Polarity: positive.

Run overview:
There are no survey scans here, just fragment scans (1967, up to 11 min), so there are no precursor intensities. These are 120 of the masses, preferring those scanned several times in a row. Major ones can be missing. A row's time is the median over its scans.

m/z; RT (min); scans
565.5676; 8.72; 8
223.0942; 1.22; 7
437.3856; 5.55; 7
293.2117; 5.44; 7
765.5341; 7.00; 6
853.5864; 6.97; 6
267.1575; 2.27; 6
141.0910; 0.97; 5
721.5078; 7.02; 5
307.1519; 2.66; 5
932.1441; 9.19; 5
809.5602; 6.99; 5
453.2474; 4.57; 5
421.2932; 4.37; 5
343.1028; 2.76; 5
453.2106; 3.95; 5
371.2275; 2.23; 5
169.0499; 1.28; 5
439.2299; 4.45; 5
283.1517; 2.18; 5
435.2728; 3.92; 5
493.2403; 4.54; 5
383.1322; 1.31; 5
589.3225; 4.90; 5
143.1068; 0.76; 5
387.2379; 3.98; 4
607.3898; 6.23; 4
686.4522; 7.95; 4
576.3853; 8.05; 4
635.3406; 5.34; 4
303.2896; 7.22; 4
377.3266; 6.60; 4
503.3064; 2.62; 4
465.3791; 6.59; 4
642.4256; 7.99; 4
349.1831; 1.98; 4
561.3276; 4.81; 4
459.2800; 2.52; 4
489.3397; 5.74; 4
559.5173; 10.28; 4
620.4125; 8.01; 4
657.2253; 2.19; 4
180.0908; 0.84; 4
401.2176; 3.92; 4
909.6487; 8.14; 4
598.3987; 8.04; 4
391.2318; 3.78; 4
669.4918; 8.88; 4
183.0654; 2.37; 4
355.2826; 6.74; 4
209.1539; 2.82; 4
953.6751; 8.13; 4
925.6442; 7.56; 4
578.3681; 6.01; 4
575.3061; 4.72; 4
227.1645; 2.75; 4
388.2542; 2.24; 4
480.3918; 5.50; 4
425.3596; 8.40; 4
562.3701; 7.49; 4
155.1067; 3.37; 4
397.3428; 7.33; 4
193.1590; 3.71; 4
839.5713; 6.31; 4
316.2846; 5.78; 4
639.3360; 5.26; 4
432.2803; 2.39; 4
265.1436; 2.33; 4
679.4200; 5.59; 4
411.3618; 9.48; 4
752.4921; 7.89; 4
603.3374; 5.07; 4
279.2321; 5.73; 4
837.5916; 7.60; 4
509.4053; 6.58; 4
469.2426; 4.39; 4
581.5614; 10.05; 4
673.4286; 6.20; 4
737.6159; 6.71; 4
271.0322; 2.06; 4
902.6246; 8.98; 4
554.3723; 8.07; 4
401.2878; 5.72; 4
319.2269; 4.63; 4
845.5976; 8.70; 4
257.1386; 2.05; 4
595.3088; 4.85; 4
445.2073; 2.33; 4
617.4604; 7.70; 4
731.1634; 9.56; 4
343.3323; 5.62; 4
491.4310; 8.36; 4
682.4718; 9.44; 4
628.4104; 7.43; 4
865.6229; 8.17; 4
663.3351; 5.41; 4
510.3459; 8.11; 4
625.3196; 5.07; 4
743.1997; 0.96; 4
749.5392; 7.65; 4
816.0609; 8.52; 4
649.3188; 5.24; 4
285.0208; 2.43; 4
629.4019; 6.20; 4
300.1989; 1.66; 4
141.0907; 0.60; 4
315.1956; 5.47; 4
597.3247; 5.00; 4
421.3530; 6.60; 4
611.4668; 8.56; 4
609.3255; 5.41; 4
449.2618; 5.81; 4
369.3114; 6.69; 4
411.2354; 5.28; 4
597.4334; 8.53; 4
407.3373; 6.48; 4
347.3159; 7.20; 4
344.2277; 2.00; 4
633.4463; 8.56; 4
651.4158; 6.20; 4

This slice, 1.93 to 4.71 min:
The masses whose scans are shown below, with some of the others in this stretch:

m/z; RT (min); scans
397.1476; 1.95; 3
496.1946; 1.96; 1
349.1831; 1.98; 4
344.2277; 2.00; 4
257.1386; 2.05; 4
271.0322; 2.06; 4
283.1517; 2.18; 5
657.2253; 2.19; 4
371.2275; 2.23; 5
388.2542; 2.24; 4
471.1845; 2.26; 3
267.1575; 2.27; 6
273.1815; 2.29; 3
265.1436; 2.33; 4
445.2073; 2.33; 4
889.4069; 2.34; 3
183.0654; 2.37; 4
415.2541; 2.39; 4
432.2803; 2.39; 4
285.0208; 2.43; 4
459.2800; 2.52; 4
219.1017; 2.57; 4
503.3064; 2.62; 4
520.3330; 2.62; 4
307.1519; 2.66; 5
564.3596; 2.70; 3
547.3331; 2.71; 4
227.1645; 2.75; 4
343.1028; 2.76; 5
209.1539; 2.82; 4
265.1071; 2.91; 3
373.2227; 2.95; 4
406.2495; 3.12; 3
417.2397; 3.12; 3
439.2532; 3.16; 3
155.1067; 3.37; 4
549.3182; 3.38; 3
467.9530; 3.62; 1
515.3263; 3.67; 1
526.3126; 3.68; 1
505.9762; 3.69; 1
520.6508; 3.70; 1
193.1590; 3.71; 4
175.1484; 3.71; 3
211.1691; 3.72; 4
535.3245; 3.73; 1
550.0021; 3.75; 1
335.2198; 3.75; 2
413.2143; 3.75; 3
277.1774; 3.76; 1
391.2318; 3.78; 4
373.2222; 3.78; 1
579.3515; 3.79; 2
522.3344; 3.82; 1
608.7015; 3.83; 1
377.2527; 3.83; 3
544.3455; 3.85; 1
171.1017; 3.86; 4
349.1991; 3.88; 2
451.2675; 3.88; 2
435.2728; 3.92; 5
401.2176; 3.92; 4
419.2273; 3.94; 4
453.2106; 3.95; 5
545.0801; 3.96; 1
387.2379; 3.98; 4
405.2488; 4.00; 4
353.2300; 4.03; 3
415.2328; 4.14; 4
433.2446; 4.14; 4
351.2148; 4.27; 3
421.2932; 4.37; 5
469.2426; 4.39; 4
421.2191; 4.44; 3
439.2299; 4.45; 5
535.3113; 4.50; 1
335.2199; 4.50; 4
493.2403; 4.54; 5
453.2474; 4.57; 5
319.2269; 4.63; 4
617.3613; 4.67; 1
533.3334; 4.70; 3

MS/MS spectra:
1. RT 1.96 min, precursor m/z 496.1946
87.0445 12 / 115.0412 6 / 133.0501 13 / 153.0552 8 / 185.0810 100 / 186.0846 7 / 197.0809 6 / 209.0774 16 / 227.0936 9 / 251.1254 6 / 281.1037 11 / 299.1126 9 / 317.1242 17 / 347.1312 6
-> Fragments with one fitting formula: 153.0552 C8H9O3+, 87.0445 C4H7O2+. Formula: undetermined. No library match.

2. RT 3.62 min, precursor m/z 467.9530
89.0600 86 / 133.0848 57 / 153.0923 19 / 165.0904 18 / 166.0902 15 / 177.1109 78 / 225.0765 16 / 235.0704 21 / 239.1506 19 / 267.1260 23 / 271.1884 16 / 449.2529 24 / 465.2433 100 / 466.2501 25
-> Fragments with one fitting formula: 89.0600 C4H9O2+. Often a marker: 89.0600 (polyethylene glycol unit); isomers are possible. Formula: undetermined. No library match.

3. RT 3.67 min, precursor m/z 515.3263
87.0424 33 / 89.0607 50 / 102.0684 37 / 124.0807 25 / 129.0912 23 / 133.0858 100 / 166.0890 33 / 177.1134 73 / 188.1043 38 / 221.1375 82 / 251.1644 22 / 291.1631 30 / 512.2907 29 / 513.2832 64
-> Tentative composition C23H48NO11+. What was isolated is the M+1 isotope of that ion.

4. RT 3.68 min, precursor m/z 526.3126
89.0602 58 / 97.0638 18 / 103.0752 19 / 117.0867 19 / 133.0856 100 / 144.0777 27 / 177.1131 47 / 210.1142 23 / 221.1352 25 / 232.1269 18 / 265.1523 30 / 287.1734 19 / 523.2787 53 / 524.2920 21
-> Fragments with one fitting formula: 103.0752 C5H11O2+, 89.0602 C4H9O2+. Often a marker: 89.0602 (polyethylene glycol unit); isomers are possible. Formula: undetermined. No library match.

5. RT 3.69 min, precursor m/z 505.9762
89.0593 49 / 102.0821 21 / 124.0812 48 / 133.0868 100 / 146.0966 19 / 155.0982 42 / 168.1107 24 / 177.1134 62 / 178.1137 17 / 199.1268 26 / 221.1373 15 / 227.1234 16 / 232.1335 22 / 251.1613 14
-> Fragments with one fitting formula: 146.0966 C10H12N+, 89.0593 C4H9O2+. Often a marker: 89.0593 (polyethylene glycol unit); isomers are possible. Formula: undetermined. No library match.

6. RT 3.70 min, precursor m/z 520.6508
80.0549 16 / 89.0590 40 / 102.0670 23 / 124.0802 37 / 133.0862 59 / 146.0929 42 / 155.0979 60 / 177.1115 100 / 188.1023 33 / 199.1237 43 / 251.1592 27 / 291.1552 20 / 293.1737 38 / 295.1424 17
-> Fragments with one fitting formula: 133.0862 C6H13O3+, 89.0590 C4H9O2+. Often a marker: 133.0862 (polyethylene glycol unit), 89.0590 (polyethylene glycol unit); isomers are possible. Formula: undetermined. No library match.

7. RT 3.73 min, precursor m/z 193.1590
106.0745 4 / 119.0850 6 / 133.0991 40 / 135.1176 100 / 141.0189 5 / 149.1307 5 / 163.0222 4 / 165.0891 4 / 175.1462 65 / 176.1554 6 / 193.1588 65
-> Ion formula C13H21O+; adduct and structure open. A better scan would help confirm this.

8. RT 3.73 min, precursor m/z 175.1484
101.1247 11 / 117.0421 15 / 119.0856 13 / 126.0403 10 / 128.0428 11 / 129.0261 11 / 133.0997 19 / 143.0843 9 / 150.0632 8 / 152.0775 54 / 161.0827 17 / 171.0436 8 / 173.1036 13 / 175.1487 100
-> Ion formula C13H19+; adduct and structure open. A better scan would help confirm this.

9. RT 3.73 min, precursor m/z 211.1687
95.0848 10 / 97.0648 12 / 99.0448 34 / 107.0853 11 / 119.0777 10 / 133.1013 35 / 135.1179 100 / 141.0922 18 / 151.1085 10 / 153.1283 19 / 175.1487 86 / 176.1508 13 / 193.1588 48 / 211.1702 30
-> Ion formula C13H23O2+; adduct and structure open.
Peak assignments: 95.0848 = C7H11+ | 97.0648 = C6H9O+ | 99.0448 = C5H7O2+ | 107.0853 = C8H11+ | 133.1013 = C10H13+ | 153.1283 = C10H17O+ (loss of C3H6O) | 175.1487 = C13H19+ (loss of 2 H2O) | 193.1588 = C13H21O+ (loss of H2O) | 211.1702 = C13H23O2+ (precursor)
Structure candidates for C13H22O2 [M+H]+, most likely first: Octahydro-2,5,5,8a-tetramethyl-7H-1-benzopyran-7-one, CC1CCC2C(C)(C)CC(=O)CC2(C)O1 10% | 2,6,6-trimethyl-10-methylidene-1-oxaspiro[4.5]decan-9-ol, C=C1C(O)CCC(C)(C)C12CCC(C)O2 7% | 2,6,6,10-tetramethyl-1-oxaspiro[4.5]decan-9-one, CC1CCC2(O1)C(C)C(=O)CCC2(C)C 4% | something else 79%

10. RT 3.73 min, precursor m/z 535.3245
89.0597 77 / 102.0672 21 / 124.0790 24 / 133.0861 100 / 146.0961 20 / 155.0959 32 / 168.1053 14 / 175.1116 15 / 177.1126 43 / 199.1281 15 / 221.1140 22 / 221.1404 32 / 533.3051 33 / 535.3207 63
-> Fragments with one fitting formula: 146.0961 C10H12N+, 133.0861 C6H13O3+, 89.0597 C4H9O2+. Often a marker: 133.0861 (polyethylene glycol unit), 89.0597 (polyethylene glycol unit); isomers are possible. Formula: undetermined. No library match.

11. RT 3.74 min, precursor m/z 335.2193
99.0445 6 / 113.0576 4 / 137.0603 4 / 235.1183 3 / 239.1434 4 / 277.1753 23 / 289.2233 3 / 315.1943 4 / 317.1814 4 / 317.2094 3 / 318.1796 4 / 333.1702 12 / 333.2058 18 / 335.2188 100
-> Tentative composition C18H32NaO4+. A better scan would help confirm this.

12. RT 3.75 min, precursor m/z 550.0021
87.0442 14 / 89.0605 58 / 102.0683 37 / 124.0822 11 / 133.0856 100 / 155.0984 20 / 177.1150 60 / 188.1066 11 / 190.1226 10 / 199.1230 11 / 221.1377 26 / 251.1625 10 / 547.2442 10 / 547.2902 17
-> Fragments with one fitting formula: 87.0442 C4H7O2+. Formula: undetermined. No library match.

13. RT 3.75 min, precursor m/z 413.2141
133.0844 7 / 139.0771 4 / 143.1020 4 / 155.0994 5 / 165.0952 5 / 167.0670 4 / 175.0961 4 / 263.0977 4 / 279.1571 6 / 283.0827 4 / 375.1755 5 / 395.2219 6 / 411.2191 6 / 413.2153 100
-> Ion formula C19H34NaO8+; adduct and structure open. This ion alone may not settle the call.

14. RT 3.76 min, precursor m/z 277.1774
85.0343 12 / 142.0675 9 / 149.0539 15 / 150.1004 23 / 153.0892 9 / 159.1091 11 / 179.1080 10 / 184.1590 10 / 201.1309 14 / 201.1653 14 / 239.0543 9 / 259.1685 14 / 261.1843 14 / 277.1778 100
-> Tentative composition C15H26NaO3+. A better scan would help confirm this.

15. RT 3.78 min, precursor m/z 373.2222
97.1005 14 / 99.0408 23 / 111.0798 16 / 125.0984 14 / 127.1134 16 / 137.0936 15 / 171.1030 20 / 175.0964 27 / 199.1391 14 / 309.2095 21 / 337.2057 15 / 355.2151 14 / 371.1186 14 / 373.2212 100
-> Tentative composition C19H33O7+. A better scan would help confirm this. Some main peaks are unassigned, so the spectrum may be mixed.

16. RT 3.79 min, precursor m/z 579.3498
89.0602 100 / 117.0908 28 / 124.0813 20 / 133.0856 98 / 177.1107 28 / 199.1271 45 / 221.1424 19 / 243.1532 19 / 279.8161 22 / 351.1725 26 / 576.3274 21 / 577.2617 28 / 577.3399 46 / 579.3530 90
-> Tentative composition C32H51O9+. A better scan would help confirm this.

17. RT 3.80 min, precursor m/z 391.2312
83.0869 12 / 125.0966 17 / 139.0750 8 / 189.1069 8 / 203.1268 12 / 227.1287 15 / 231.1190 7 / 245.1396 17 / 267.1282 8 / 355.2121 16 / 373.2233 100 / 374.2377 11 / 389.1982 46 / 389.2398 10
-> Tentative composition C20H33F2O5+. A better scan would help confirm this.

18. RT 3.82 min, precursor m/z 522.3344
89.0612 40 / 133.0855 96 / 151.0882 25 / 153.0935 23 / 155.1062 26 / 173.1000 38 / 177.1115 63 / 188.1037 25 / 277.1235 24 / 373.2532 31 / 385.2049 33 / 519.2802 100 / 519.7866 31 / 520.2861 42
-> Formula: undetermined. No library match.

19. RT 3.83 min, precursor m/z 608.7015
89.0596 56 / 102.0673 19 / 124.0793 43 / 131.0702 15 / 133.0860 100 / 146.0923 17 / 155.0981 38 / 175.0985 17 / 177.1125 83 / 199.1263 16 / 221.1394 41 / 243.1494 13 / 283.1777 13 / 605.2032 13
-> Fragments with one fitting formula: 146.0923 C5H12N3O2+, 133.0860 C6H13O3+, 131.0702 C6H11O3+, 89.0596 C4H9O2+. Often a marker: 133.0860 (polyethylene glycol unit), 89.0596 (polyethylene glycol unit); isomers are possible. Formula: undetermined. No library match.

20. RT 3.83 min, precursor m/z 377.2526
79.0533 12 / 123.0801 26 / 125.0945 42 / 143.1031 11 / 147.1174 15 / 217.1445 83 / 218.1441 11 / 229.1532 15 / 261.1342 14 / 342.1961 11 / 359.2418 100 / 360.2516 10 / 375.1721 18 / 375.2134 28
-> Likely formula C19H36O7 ([M+H]+, ion C19H37O7+). A better scan would help confirm this.
Peak assignments: 79.0533 = C6H7+ | 123.0801 = C8H11O+ | 147.1174 = C11H15+ | 217.1445 = C11H21O4+ | 261.1342 = C12H21O6+ | 359.2418 = C19H35O6+ (loss of H2O)
Structure candidates for C19H36O7 [M+H]+, most likely first: CC(C)(CCCCOCCCCC(C)(C)C(=O)OCC(O)CO)C(=O)O (in silico) 8% | CCCC(CCC)(OCC(O)COC(CCC)(CCC)C(=O)O)C(=O)O 5% | CCCC(CCC)(OCC(CO)OC(CCC)(CCC)C(=O)O)C(=O)O 3% | something else 84%

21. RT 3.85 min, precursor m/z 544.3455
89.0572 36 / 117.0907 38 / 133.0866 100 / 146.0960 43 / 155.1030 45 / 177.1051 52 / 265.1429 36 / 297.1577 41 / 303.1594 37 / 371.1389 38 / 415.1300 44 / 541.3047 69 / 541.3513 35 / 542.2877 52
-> Tentative composition C28H50NO9+. A better scan would help confirm this.

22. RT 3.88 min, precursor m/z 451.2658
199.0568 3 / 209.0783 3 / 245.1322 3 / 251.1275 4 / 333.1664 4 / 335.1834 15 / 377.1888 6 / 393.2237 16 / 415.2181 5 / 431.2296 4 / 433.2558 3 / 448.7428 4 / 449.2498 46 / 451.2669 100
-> Tentative composition C23H40NaO7+. A better scan would help confirm this.

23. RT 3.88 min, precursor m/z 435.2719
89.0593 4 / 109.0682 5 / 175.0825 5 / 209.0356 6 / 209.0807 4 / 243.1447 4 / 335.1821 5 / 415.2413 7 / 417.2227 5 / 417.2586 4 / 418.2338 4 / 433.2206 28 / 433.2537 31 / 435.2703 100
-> Tentative composition C23H40NaO6+. A better scan would help confirm this.

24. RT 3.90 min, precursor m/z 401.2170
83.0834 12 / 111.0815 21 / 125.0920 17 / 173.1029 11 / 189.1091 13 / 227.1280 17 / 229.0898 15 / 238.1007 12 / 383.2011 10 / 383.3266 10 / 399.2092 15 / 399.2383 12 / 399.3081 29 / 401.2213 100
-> Fragments with one fitting formula: 173.1029 C6H13N4O2+. Formula: undetermined. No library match.

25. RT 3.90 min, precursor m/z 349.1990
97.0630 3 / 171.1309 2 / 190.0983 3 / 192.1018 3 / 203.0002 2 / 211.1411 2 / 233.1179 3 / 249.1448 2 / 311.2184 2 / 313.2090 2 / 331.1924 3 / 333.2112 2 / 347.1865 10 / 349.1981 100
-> Formula: undetermined. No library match.

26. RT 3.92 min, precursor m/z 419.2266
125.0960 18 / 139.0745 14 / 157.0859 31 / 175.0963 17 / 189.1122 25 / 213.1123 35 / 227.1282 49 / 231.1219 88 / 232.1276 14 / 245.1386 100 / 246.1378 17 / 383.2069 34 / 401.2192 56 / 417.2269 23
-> Tentative composition C20H35O9+.
Peak assignments: 125.0960 = C8H13O+ | 139.0745 = C8H11O2+ | 157.0859 = C8H13O3+ | 175.0963 = C8H15O4+ | 189.1122 = C9H17O4+ | 213.1123 = C11H17O4+ | 227.1282 = C12H19O4+ | 231.1219 = C11H19O5+ | 245.1386 = C12H21O5+ | 383.2069 = C20H31O7+ (loss of 2 H2O)

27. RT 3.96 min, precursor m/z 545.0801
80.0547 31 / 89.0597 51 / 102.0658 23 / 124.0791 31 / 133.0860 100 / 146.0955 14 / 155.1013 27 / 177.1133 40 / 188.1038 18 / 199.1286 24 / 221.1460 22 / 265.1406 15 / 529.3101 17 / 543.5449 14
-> Fragments with one fitting formula: 133.0860 C6H13O3+, 102.0658 C3H8N3O+, 89.0597 C4H9O2+. Often a marker: 133.0860 (polyethylene glycol unit), 89.0597 (polyethylene glycol unit); isomers are possible. Formula: undetermined. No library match.

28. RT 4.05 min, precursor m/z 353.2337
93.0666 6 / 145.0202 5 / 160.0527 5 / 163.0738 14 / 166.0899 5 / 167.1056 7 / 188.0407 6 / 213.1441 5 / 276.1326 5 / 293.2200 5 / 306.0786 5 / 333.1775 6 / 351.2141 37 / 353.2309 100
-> Tentative composition C20H33O5+. A better scan would help confirm this.

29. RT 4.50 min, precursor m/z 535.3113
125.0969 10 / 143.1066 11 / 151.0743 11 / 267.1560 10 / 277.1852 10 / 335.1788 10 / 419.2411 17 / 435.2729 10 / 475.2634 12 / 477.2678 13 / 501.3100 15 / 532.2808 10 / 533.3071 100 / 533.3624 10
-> Fragments with one fitting formula: 143.1066 C8H15O2+. Formula: undetermined. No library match.

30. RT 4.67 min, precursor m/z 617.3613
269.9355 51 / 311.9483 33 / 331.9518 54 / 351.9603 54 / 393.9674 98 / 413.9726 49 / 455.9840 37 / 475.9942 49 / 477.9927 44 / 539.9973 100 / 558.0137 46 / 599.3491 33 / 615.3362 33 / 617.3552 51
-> Mass differences fit H2O to 599.3491. Formula: undetermined. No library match.

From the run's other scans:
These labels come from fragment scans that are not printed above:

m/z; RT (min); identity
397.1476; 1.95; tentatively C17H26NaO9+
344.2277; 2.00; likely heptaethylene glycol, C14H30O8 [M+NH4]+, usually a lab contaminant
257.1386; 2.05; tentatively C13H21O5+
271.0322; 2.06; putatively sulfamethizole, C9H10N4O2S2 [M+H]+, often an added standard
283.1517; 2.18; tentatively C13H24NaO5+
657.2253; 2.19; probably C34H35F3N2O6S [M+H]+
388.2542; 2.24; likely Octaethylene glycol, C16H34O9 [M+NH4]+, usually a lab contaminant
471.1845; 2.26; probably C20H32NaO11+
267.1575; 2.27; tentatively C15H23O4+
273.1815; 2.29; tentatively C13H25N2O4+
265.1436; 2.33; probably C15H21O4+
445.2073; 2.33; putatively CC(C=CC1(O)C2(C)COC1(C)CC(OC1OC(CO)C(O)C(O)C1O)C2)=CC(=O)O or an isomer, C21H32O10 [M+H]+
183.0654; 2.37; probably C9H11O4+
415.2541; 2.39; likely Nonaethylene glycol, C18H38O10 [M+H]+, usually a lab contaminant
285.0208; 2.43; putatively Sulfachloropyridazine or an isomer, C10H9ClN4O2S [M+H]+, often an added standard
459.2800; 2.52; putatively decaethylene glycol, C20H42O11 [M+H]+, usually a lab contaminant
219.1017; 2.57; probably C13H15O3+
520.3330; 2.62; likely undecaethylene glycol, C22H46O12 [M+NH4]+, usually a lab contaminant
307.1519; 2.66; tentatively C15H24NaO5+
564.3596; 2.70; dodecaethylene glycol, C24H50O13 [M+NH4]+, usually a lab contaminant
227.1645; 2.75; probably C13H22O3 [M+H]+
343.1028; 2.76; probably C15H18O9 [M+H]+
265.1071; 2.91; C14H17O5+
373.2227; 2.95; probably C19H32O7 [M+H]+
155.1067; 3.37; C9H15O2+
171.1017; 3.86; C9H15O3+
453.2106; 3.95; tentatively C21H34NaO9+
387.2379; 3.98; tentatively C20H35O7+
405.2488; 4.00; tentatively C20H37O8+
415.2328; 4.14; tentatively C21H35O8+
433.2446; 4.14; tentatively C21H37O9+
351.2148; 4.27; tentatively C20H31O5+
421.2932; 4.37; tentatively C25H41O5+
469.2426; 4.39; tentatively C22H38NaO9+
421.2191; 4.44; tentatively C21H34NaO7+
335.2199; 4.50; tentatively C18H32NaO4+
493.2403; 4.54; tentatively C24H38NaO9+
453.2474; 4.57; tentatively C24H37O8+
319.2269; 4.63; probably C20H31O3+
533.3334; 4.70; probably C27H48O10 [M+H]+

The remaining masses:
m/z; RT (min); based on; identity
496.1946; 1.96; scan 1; unassigned
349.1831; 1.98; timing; probably [M+Na]+ of the molecule that gives 344.2277 (likely heptaethylene glycol), usually a lab contaminant
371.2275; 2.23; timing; probably [M+H]+ of the molecule that gives 388.2542 (likely Octaethylene glycol), usually a lab contaminant
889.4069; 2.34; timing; probably [2M+H]+ of the molecule that gives 445.2073 (C21H32O10)
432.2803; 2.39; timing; probably [M+NH4]+ of the molecule that gives 415.2541 (likely Nonaethylene glycol), usually a lab contaminant
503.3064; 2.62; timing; probably [M+H]+ of the molecule that gives 520.3330 (likely undecaethylene glycol), usually a lab contaminant
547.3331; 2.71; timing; probably [M+H]+ of the molecule that gives 564.3596 (dodecaethylene glycol), usually a lab contaminant
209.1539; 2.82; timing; probably [M+H-H2O]+ of the molecule that gives 227.1645 (C13H22O3)
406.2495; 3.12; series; likely an ethoxylated polymer, in a series with steps of C2H4O
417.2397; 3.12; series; likely an ethoxylated polymer, in a series with steps of C2H4O
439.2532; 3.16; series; likely an ethoxylated polymer, in a series with steps of C2H4O
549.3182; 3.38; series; likely an ethoxylated polymer, in a series with steps of C2H4O
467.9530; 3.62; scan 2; unassigned
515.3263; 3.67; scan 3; perhaps an isotope peak of C23H48NO11+
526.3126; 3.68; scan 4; unassigned
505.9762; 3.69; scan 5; unassigned
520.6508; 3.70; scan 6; unassigned
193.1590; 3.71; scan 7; probably C13H21O+
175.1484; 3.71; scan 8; probably C13H19+
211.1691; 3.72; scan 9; C13H23O2+
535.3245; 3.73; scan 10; unassigned
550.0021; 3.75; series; likely an ethoxylated polymer, in a series with steps of C2H4O
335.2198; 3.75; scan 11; tentatively C18H32NaO4+
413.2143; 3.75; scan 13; probably C19H34NaO8+
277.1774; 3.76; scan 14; tentatively C15H26NaO3+
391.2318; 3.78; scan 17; tentatively C20H33F2O5+
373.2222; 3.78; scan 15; tentatively C19H33O7+ (the spectrum may be mixed)
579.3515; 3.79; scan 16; tentatively C32H51O9+, in a PEG-type series, so probably a contaminant
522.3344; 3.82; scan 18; unassigned
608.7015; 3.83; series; likely an ethoxylated polymer, in a series with steps of C2H4O
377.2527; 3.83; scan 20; probably C19H36O7 [M+H]+
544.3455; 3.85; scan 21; tentatively C28H50NO9+
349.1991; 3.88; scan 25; unassigned
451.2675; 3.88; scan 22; tentatively C23H40NaO7+
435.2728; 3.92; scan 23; tentatively C23H40NaO6+
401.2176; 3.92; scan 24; unassigned
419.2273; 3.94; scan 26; tentatively C20H35O9+
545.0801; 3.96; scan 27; unassigned
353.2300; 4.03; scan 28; tentatively C20H33O5+
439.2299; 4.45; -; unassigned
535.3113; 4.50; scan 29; unassigned
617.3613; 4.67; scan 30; unassigned

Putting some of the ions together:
- At 2.00 min, 2 masses probably come from one molecule, likely heptaethylene glycol (C14H30O8), usually a lab contaminant: 344.2277 [M+NH4]+ and 349.1831 [M+Na]+.
- At 2.24 min, 2 masses probably come from one molecule, likely Octaethylene glycol (C16H34O9), usually a lab contaminant: 388.2542 [M+NH4]+ and 371.2275 [M+H]+.
- At 2.33 min, 2 masses probably come from one molecule, putatively CC(C=CC1(O)C2(C)COC1(C)CC(OC1OC(CO)C(O)C(O)C1O)C2)=CC(=O)O or an isomer (C21H32O10): 445.2073 [M+H]+ and 889.4069 [2M+H]+.
- At 2.39 min, 2 masses probably come from one molecule, likely Nonaethylene glycol (C18H38O10), usually a lab contaminant: 415.2541 [M+H]+ and 432.2803 [M+NH4]+.
- At 2.62 min, 2 masses probably come from one molecule, likely undecaethylene glycol (C22H46O12), usually a lab contaminant: 520.3330 [M+NH4]+ and 503.3064 [M+H]+.
- At 2.70 min, 2 masses probably come from one molecule, dodecaethylene glycol (C24H50O13), usually a lab contaminant: 564.3596 [M+NH4]+ and 547.3331 [M+H]+.
- At 2.75 min, 2 masses probably come from one molecule, C13H22O3: 227.1645 [M+H]+ and 209.1539 [M+H-H2O]+.